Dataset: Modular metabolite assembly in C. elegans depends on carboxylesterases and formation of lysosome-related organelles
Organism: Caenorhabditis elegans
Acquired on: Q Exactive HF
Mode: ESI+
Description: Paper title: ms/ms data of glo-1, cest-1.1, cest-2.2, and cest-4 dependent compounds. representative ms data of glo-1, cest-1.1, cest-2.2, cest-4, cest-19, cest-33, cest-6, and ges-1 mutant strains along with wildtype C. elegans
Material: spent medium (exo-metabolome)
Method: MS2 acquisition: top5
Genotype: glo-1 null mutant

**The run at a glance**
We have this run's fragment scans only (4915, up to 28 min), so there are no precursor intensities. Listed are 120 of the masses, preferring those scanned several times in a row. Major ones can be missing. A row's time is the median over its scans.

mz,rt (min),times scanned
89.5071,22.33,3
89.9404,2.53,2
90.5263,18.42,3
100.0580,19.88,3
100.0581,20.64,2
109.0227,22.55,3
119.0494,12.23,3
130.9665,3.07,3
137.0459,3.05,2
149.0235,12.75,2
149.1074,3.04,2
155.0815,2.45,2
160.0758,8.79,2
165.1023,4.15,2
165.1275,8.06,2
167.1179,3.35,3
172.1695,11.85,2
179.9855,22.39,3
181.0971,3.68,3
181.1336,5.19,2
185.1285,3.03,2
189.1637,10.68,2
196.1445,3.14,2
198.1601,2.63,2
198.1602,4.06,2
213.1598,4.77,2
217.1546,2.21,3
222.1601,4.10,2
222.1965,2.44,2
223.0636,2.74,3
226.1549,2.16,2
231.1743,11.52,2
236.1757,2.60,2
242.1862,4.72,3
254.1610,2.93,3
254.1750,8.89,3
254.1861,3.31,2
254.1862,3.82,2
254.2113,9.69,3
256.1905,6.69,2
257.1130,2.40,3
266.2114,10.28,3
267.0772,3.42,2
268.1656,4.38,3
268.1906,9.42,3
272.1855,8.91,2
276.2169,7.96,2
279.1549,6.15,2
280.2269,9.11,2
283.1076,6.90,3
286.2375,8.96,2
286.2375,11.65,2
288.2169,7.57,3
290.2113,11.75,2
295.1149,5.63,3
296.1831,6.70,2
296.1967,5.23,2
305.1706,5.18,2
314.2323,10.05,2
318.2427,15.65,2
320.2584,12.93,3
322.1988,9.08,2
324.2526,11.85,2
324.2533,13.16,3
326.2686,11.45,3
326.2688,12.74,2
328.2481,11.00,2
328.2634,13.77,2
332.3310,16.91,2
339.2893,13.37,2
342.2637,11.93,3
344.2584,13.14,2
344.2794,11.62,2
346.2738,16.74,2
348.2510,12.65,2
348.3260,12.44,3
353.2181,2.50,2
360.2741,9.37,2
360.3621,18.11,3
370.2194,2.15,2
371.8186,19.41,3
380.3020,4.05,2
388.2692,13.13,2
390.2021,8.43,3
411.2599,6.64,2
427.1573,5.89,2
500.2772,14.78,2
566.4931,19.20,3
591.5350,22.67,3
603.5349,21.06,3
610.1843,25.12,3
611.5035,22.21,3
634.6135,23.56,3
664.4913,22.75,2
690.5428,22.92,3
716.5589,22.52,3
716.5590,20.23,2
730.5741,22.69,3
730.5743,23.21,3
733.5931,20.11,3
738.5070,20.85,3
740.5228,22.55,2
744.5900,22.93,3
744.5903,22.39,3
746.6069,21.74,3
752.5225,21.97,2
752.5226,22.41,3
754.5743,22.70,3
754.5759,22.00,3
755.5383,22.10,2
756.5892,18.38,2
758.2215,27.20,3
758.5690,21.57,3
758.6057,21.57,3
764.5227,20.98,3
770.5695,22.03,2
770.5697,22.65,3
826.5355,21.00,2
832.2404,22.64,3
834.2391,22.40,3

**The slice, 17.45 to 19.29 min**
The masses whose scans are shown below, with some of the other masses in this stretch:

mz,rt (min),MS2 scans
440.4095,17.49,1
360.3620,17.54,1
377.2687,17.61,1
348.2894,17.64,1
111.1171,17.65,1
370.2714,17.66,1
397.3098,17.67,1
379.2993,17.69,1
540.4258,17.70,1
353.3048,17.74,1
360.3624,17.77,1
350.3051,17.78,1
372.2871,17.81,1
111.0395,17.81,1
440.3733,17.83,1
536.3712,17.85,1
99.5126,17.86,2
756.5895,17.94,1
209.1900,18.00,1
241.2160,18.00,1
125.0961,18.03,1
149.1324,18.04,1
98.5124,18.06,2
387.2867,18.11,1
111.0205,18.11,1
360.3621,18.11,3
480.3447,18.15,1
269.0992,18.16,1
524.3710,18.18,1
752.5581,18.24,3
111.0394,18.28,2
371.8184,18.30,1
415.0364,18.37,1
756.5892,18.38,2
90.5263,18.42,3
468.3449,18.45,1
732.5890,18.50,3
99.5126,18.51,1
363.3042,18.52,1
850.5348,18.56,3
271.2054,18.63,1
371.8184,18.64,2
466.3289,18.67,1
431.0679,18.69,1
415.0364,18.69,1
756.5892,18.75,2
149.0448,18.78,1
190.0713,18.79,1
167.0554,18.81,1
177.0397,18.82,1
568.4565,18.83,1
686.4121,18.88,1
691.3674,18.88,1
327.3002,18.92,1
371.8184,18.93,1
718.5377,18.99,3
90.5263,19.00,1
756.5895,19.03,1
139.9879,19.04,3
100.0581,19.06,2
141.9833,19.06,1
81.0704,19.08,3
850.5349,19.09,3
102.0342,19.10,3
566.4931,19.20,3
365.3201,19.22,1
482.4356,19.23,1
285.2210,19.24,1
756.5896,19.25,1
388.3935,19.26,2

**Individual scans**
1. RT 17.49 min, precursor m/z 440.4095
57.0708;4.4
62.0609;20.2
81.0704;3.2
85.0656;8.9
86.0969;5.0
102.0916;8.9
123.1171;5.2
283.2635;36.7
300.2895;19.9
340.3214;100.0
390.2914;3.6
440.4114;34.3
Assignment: Assigned ions: 340.3214 C21H42NO2+, 283.2635 C18H35O2+, 123.1171 C9H15+, 102.0916 C5H12NO+, 85.0656 C5H9O+, 62.0609 C2H8NO+. Likely formula C27H53NO3 ([M+H]+, ion C27H54NO3+). Class: Fatty Acyls.
Possible structures for C27H53NO3 [M+H]+ (probability): CCCCCCCCCCCCCCCC(=O)OCCN1C(C)(C)CC(O)CC1(C)C (in silico) 20%; none of these 80%

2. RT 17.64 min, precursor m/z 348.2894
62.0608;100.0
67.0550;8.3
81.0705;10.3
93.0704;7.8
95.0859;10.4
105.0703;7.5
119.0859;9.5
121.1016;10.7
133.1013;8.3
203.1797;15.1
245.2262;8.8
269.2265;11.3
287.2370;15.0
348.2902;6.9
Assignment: Assigned product ions: 203.1797 C15H23+, 62.0608 C2H8NO+. Lipid: NAE 20:4 (C22H37NO2, [M+H]+).

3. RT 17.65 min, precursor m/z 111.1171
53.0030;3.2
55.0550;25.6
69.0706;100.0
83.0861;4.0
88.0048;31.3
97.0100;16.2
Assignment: Assigned product ions: 69.0706 C5H9+, 55.0550 C4H7+. The ion is C8H15+.

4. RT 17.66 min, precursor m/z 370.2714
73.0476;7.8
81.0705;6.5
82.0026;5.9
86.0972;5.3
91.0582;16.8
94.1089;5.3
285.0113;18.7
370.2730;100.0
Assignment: Comes out with scan 2, and the two masses fit one molecule, C22H37NO2, as [M+H]+ there and [M+Na]+ here. So this ion is probably C22H37NNaO2+.

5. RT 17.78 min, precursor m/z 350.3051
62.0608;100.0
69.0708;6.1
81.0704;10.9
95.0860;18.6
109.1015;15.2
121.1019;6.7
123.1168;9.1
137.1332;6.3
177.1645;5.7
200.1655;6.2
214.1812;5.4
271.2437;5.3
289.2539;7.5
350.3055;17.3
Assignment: Fragments: 109.1015 C8H13+, 95.0860 C7H11+, 62.0608 C2H8NO+. Level 3: NAE 20:3 | C22H39NO2 | [M+H]+.

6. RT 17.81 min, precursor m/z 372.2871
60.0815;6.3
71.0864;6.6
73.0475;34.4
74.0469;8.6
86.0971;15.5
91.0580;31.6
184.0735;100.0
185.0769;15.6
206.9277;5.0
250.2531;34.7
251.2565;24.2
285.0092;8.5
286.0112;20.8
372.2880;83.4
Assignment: Elutes with scan 5, and together they fit one molecule, C22H39NO2, as [M+H]+ there and [M+Na]+ here. Going by this scan only: Small ions: 86.0971 C5H12N+, 60.0815 C3H10N+.

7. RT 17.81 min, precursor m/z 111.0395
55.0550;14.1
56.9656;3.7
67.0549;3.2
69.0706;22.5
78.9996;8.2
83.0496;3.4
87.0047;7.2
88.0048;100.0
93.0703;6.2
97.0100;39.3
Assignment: Unassigned.

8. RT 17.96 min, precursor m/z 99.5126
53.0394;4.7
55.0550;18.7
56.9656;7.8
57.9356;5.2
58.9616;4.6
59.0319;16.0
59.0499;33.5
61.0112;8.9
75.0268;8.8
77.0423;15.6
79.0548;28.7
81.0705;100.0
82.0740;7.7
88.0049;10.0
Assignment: Unassigned.

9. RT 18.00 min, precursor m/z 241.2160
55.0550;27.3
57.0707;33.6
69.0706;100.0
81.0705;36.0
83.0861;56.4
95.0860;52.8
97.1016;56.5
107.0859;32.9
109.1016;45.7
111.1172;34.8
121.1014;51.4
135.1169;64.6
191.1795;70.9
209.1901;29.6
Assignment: Neutral losses: CH4O to 209.1901. Fragment formulas: 191.1795 C14H23+, 97.1016 C7H13+, 83.0861 C6H11+, 69.0706 C5H9+. Likely formula C15H28O2 ([M+H]+, ion C15H29O2+). Class: Fatty Acyls.

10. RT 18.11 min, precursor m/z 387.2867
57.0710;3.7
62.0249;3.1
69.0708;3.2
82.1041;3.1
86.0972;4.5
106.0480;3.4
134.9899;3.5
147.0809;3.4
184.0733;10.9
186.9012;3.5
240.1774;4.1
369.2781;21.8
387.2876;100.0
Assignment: Neutral losses: H2O to 369.2781. Small ions: 86.0972 C5H12N+.

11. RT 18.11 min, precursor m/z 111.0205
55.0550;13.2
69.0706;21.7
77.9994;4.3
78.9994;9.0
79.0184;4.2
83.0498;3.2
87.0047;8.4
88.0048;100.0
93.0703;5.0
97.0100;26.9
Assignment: Not annotated.

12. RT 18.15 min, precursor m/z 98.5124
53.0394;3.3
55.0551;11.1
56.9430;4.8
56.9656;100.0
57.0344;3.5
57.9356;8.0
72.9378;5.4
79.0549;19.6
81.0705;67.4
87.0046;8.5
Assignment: No confident match or formula.

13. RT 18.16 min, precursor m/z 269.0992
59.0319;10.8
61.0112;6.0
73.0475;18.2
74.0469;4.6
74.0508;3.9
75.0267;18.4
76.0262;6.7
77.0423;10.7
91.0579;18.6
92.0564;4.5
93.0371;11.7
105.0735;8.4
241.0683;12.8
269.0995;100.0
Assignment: Neutral losses: C2H4 to 241.0683.

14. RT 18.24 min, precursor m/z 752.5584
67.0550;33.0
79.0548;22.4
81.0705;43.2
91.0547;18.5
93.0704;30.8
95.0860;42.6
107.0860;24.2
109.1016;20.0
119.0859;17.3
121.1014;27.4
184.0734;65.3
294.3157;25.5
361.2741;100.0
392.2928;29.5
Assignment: Fragment formulas: 184.0734 C5H15NO4P+, 95.0860 C7H11+, 81.0705 C6H9+, 67.0550 C5H7+. The ion is C43H79NO7P+. Class: Glycerophospholipids.

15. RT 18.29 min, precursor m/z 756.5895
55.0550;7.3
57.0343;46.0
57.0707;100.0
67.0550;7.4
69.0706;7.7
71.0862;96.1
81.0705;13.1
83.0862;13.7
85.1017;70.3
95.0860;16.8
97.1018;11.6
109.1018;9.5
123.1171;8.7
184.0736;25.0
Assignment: Ion formula probably C43H83NO7P+. This spectrum alone may not be enough to confirm it.

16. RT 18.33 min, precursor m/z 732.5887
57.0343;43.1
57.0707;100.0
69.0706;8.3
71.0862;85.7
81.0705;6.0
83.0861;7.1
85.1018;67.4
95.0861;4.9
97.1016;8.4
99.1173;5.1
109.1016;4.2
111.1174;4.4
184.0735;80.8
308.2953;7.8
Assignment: Fragments: 184.0735 C5H15NO4P+, 85.1018 C6H13+, 71.0862 C5H11+, 57.0707 C4H9+. Lipid: PC O-33:1 (C41H82NO7P, [M+H]+).

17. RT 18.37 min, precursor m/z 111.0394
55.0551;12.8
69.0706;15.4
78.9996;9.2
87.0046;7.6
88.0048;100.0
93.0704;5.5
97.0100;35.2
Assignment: No confident match or formula.

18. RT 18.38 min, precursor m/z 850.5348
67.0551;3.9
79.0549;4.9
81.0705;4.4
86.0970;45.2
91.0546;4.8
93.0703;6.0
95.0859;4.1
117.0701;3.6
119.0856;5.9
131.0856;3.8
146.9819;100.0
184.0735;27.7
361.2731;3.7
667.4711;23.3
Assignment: Fragments: 146.9819 C2H5NaO4P+, 119.0856 C9H11+, 93.0703 C7H9+, 91.0546 C7H7+, 86.0970 C5H12N+, 79.0549 C6H7+. Likely formula C48H78NO8P ([M+Na]+, ion C48H78NNaO8P+). Class: Glycerophospholipids.

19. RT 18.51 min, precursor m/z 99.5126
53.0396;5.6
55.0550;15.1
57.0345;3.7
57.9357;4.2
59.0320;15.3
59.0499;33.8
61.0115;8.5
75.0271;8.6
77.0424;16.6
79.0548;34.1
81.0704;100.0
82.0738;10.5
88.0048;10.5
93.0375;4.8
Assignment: Not annotated.

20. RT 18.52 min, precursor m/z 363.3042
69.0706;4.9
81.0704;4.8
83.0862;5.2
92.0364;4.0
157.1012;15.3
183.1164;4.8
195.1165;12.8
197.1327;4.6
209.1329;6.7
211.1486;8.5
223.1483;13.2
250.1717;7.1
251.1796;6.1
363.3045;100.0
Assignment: Fragments: 223.1483 C17H19+, 157.1012 C12H13+. The ion is C27H39+.

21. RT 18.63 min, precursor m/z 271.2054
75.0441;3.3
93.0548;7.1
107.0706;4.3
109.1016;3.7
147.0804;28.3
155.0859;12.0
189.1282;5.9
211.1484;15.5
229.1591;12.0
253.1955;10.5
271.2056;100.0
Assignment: Neutral losses: H2O to 253.1955, C3H6 to 229.1591. Assigned product ions: 253.1955 C19H25+, 229.1591 C16H21O+, 211.1484 C16H19+, 189.1282 C13H17O+, 155.0859 C12H11+, 147.0804 C10H11O+. Likely formula C19H26O ([M+H]+, ion C19H27O+).
Possible structures for C19H26O [M+H]+ (probability): CC(C)c1ccc2c(c1)C(=O)CC1C(C)CCCC21C (in silico) 16%; CC(C)c1ccc2c(c1)C(=O)C1C(C)(C)CCCC21C 7%; none of these 77%

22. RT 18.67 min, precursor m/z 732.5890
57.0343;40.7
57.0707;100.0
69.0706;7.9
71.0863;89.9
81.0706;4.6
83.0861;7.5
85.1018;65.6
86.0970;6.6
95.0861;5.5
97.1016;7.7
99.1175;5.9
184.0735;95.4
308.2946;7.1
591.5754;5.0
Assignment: Assigned product ions: 184.0735 C5H15NO4P+, 71.0863 C5H11+, 57.0707 C4H9+. The ion is C41H83NO7P+. Class: Glycerophospholipids.

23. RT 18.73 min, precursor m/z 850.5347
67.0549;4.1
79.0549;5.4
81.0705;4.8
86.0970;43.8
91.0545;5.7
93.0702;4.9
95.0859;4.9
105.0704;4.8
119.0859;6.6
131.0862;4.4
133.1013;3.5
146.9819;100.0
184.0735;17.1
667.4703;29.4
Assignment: Peaks explained: 667.4703 C36H69NaO7P+, 146.9819 C2H5NaO4P+, 119.0859 C9H11+, 91.0545 C7H7+, 86.0970 C5H12N+, 79.0549 C6H7+. Likely formula C48H78NO8P ([M+Na]+, ion C48H78NNaO8P+). Class: Glycerophospholipids.

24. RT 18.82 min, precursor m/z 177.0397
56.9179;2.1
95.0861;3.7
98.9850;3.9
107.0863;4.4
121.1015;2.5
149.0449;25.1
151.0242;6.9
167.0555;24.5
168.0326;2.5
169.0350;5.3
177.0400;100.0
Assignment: Likely siloxane background ion.

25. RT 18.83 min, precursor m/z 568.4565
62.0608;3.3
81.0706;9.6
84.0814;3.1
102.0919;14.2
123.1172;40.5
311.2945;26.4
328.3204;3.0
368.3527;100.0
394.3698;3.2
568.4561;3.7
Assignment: Assigned ions: 368.3527 C23H46NO2+, 123.1172 C9H15+, 102.0919 C5H12NO+, 81.0706 C6H9+. Likely formula C33H61NO6 ([M+H]+, ion C33H62NO6+). Class: Fatty Acyls.
Possible structures for C33H61NO6 [M+H]+ (probability): CCCCCCCCCCCCCCCCCC(=O)OCCN1C(C)(C)CC(OC(=O)CCC(=O)O)CC1(C)C (in silico) 22%; none of these 78%

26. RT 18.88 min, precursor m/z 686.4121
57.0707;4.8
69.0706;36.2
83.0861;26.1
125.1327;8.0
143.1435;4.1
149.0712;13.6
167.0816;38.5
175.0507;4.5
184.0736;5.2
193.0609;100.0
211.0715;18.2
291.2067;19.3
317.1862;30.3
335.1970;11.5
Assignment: Small ions: 149.0712 C8H9N2O+, 125.1327 C9H17+, 83.0861 C6H11+, 69.0706 C5H9+.

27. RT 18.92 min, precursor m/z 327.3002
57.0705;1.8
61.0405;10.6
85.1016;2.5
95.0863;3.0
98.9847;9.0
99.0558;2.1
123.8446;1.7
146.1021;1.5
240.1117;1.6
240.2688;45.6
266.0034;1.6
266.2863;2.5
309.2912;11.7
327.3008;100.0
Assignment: Neutral losses: H2O to 309.2912. Likely formula C19H38N2O2 ([M+H]+, ion C19H39N2O2+).

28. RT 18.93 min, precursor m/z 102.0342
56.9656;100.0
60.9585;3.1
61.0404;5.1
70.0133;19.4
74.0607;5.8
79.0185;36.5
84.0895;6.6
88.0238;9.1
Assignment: No confident match or formula.

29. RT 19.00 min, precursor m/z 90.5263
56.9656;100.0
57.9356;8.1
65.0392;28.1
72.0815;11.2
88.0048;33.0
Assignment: No annotation.

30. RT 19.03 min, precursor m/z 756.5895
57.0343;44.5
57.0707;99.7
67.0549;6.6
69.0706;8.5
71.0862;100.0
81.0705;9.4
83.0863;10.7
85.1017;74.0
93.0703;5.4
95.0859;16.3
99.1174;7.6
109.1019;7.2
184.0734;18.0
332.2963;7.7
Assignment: Small ions: 95.0859 C7H11+, 85.1017 C6H13+, 83.0863 C6H11+, 81.0705 C6H9+, 71.0862 C5H11+.

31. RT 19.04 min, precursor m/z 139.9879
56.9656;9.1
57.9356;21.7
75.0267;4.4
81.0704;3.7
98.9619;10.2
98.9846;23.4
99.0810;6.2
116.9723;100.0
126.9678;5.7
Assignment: Likely inorganic or metal-containing ion.

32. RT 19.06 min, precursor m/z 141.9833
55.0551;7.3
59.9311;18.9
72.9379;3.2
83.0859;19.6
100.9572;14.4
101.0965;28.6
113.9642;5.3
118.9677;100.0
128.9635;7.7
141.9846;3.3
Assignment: Likely inorganic or metal-containing ion.

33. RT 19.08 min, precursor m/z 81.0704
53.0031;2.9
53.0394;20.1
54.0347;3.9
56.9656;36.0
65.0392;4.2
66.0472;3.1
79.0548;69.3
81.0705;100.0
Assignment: Neutral losses: C2H4 to 53.0394. Small ions: 79.0548 C6H7+, 65.0392 C5H5+.

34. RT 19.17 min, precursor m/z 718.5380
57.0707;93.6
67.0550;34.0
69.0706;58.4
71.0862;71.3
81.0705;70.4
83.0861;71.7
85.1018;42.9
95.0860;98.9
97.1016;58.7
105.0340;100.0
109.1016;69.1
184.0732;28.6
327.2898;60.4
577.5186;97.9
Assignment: Peaks explained: 105.0340 C7H5O+, 95.0860 C7H11+. The ion is C39H77NO8P+. Class: Glycerophospholipids.

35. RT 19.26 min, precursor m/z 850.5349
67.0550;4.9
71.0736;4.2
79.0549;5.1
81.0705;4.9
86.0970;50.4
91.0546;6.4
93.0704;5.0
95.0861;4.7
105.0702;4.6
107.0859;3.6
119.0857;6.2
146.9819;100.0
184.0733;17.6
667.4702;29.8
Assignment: Assigned product ions: 667.4702 C36H69NaO7P+, 146.9819 C2H5NaO4P+, 91.0546 C7H7+, 86.0970 C5H12N+. Likely formula C48H78NO8P ([M+Na]+, ion C48H78NNaO8P+). Class: Glycerophospholipids.

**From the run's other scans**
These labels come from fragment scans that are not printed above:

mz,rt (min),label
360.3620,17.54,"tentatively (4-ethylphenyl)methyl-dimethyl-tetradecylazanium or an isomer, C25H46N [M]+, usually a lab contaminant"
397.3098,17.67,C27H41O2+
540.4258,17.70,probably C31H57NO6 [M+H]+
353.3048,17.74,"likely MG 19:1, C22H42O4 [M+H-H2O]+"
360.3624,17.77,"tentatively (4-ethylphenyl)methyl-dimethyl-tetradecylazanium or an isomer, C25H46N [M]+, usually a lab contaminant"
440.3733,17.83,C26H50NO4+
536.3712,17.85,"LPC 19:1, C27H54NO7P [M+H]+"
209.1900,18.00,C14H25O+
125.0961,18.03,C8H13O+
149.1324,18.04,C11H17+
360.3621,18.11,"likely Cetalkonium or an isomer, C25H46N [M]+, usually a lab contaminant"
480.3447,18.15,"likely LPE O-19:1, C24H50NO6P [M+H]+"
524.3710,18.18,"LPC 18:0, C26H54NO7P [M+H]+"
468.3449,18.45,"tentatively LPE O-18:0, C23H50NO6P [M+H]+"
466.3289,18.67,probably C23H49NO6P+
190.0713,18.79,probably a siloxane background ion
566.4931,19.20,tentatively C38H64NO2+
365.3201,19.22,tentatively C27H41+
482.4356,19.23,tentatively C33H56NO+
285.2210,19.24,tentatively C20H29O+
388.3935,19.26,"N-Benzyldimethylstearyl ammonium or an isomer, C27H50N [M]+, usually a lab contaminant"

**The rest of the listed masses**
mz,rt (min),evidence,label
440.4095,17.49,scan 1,probably C27H53NO3 [M+H]+
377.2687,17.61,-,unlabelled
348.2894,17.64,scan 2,"NAE 20:4, C22H37NO2 [M+H]+"
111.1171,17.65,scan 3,C8H15+
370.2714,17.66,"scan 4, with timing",probably [M+Na]+ of the molecule that gives 348.2894 (NAE 20:4)
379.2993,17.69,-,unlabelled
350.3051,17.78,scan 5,"NAE 20:3, C22H39NO2 [M+H]+"
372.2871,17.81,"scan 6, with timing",probably [M+Na]+ of the molecule that gives 350.3051 (NAE 20:3)
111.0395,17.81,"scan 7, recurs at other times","unlabelled (perhaps background, or a peak's tail)"
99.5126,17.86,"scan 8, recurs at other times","unlabelled (perhaps background, or a peak's tail)"
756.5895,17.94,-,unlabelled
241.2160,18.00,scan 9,probably C15H28O2 [M+H]+
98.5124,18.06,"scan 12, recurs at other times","unlabelled (perhaps background, or a peak's tail)"
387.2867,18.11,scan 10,unlabelled
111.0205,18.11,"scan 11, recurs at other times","unlabelled (perhaps background, or a peak's tail)"
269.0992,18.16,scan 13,unlabelled
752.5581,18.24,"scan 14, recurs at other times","C43H79NO7P+ (perhaps background, or a peak's tail)"
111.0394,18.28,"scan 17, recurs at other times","unlabelled (perhaps background, or a peak's tail)"
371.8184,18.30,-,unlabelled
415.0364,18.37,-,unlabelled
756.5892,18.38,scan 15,tentatively C43H83NO7P+
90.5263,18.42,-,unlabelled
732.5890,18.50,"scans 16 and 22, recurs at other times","PC O-33:1, C41H82NO7P [M+H]+ (perhaps background, or a peak's tail)"
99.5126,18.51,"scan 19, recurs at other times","unlabelled (perhaps background, or a peak's tail)"
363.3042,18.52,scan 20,C27H39+
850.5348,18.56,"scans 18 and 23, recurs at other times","probably C48H78NO8P [M+Na]+ (perhaps background, or a peak's tail)"
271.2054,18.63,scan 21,probably C19H26O [M+H]+
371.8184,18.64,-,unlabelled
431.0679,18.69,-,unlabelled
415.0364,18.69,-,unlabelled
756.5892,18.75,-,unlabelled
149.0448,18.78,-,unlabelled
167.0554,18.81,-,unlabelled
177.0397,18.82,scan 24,probably a siloxane background ion
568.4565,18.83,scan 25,probably C33H61NO6 [M+H]+
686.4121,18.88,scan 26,unlabelled
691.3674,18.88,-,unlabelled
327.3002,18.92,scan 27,probably C19H38N2O2 [M+H]+
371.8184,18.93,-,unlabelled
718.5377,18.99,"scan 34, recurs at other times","C39H77NO8P+ (perhaps background, or a peak's tail)"
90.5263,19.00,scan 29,unlabelled
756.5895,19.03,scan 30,unlabelled
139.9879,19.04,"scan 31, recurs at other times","probably an inorganic or metal-containing ion (perhaps background, or a peak's tail)"
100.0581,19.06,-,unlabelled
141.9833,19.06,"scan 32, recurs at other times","probably an inorganic or metal-containing ion (perhaps background, or a peak's tail)"
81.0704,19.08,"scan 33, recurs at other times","unlabelled (perhaps background, or a peak's tail)"
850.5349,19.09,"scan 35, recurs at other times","probably C48H78NO8P [M+Na]+ (perhaps background, or a peak's tail)"
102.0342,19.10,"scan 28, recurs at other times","unlabelled (perhaps background, or a peak's tail)"
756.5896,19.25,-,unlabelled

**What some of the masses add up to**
- At 17.64 min, 2 masses probably come from one molecule, NAE 20:4 (C22H37NO2): 348.2894 [M+H]+ and 370.2714 [M+Na]+.
- At 17.78 min, 2 masses probably come from one molecule, NAE 20:3 (C22H39NO2): 350.3051 [M+H]+ and 372.2871 [M+Na]+.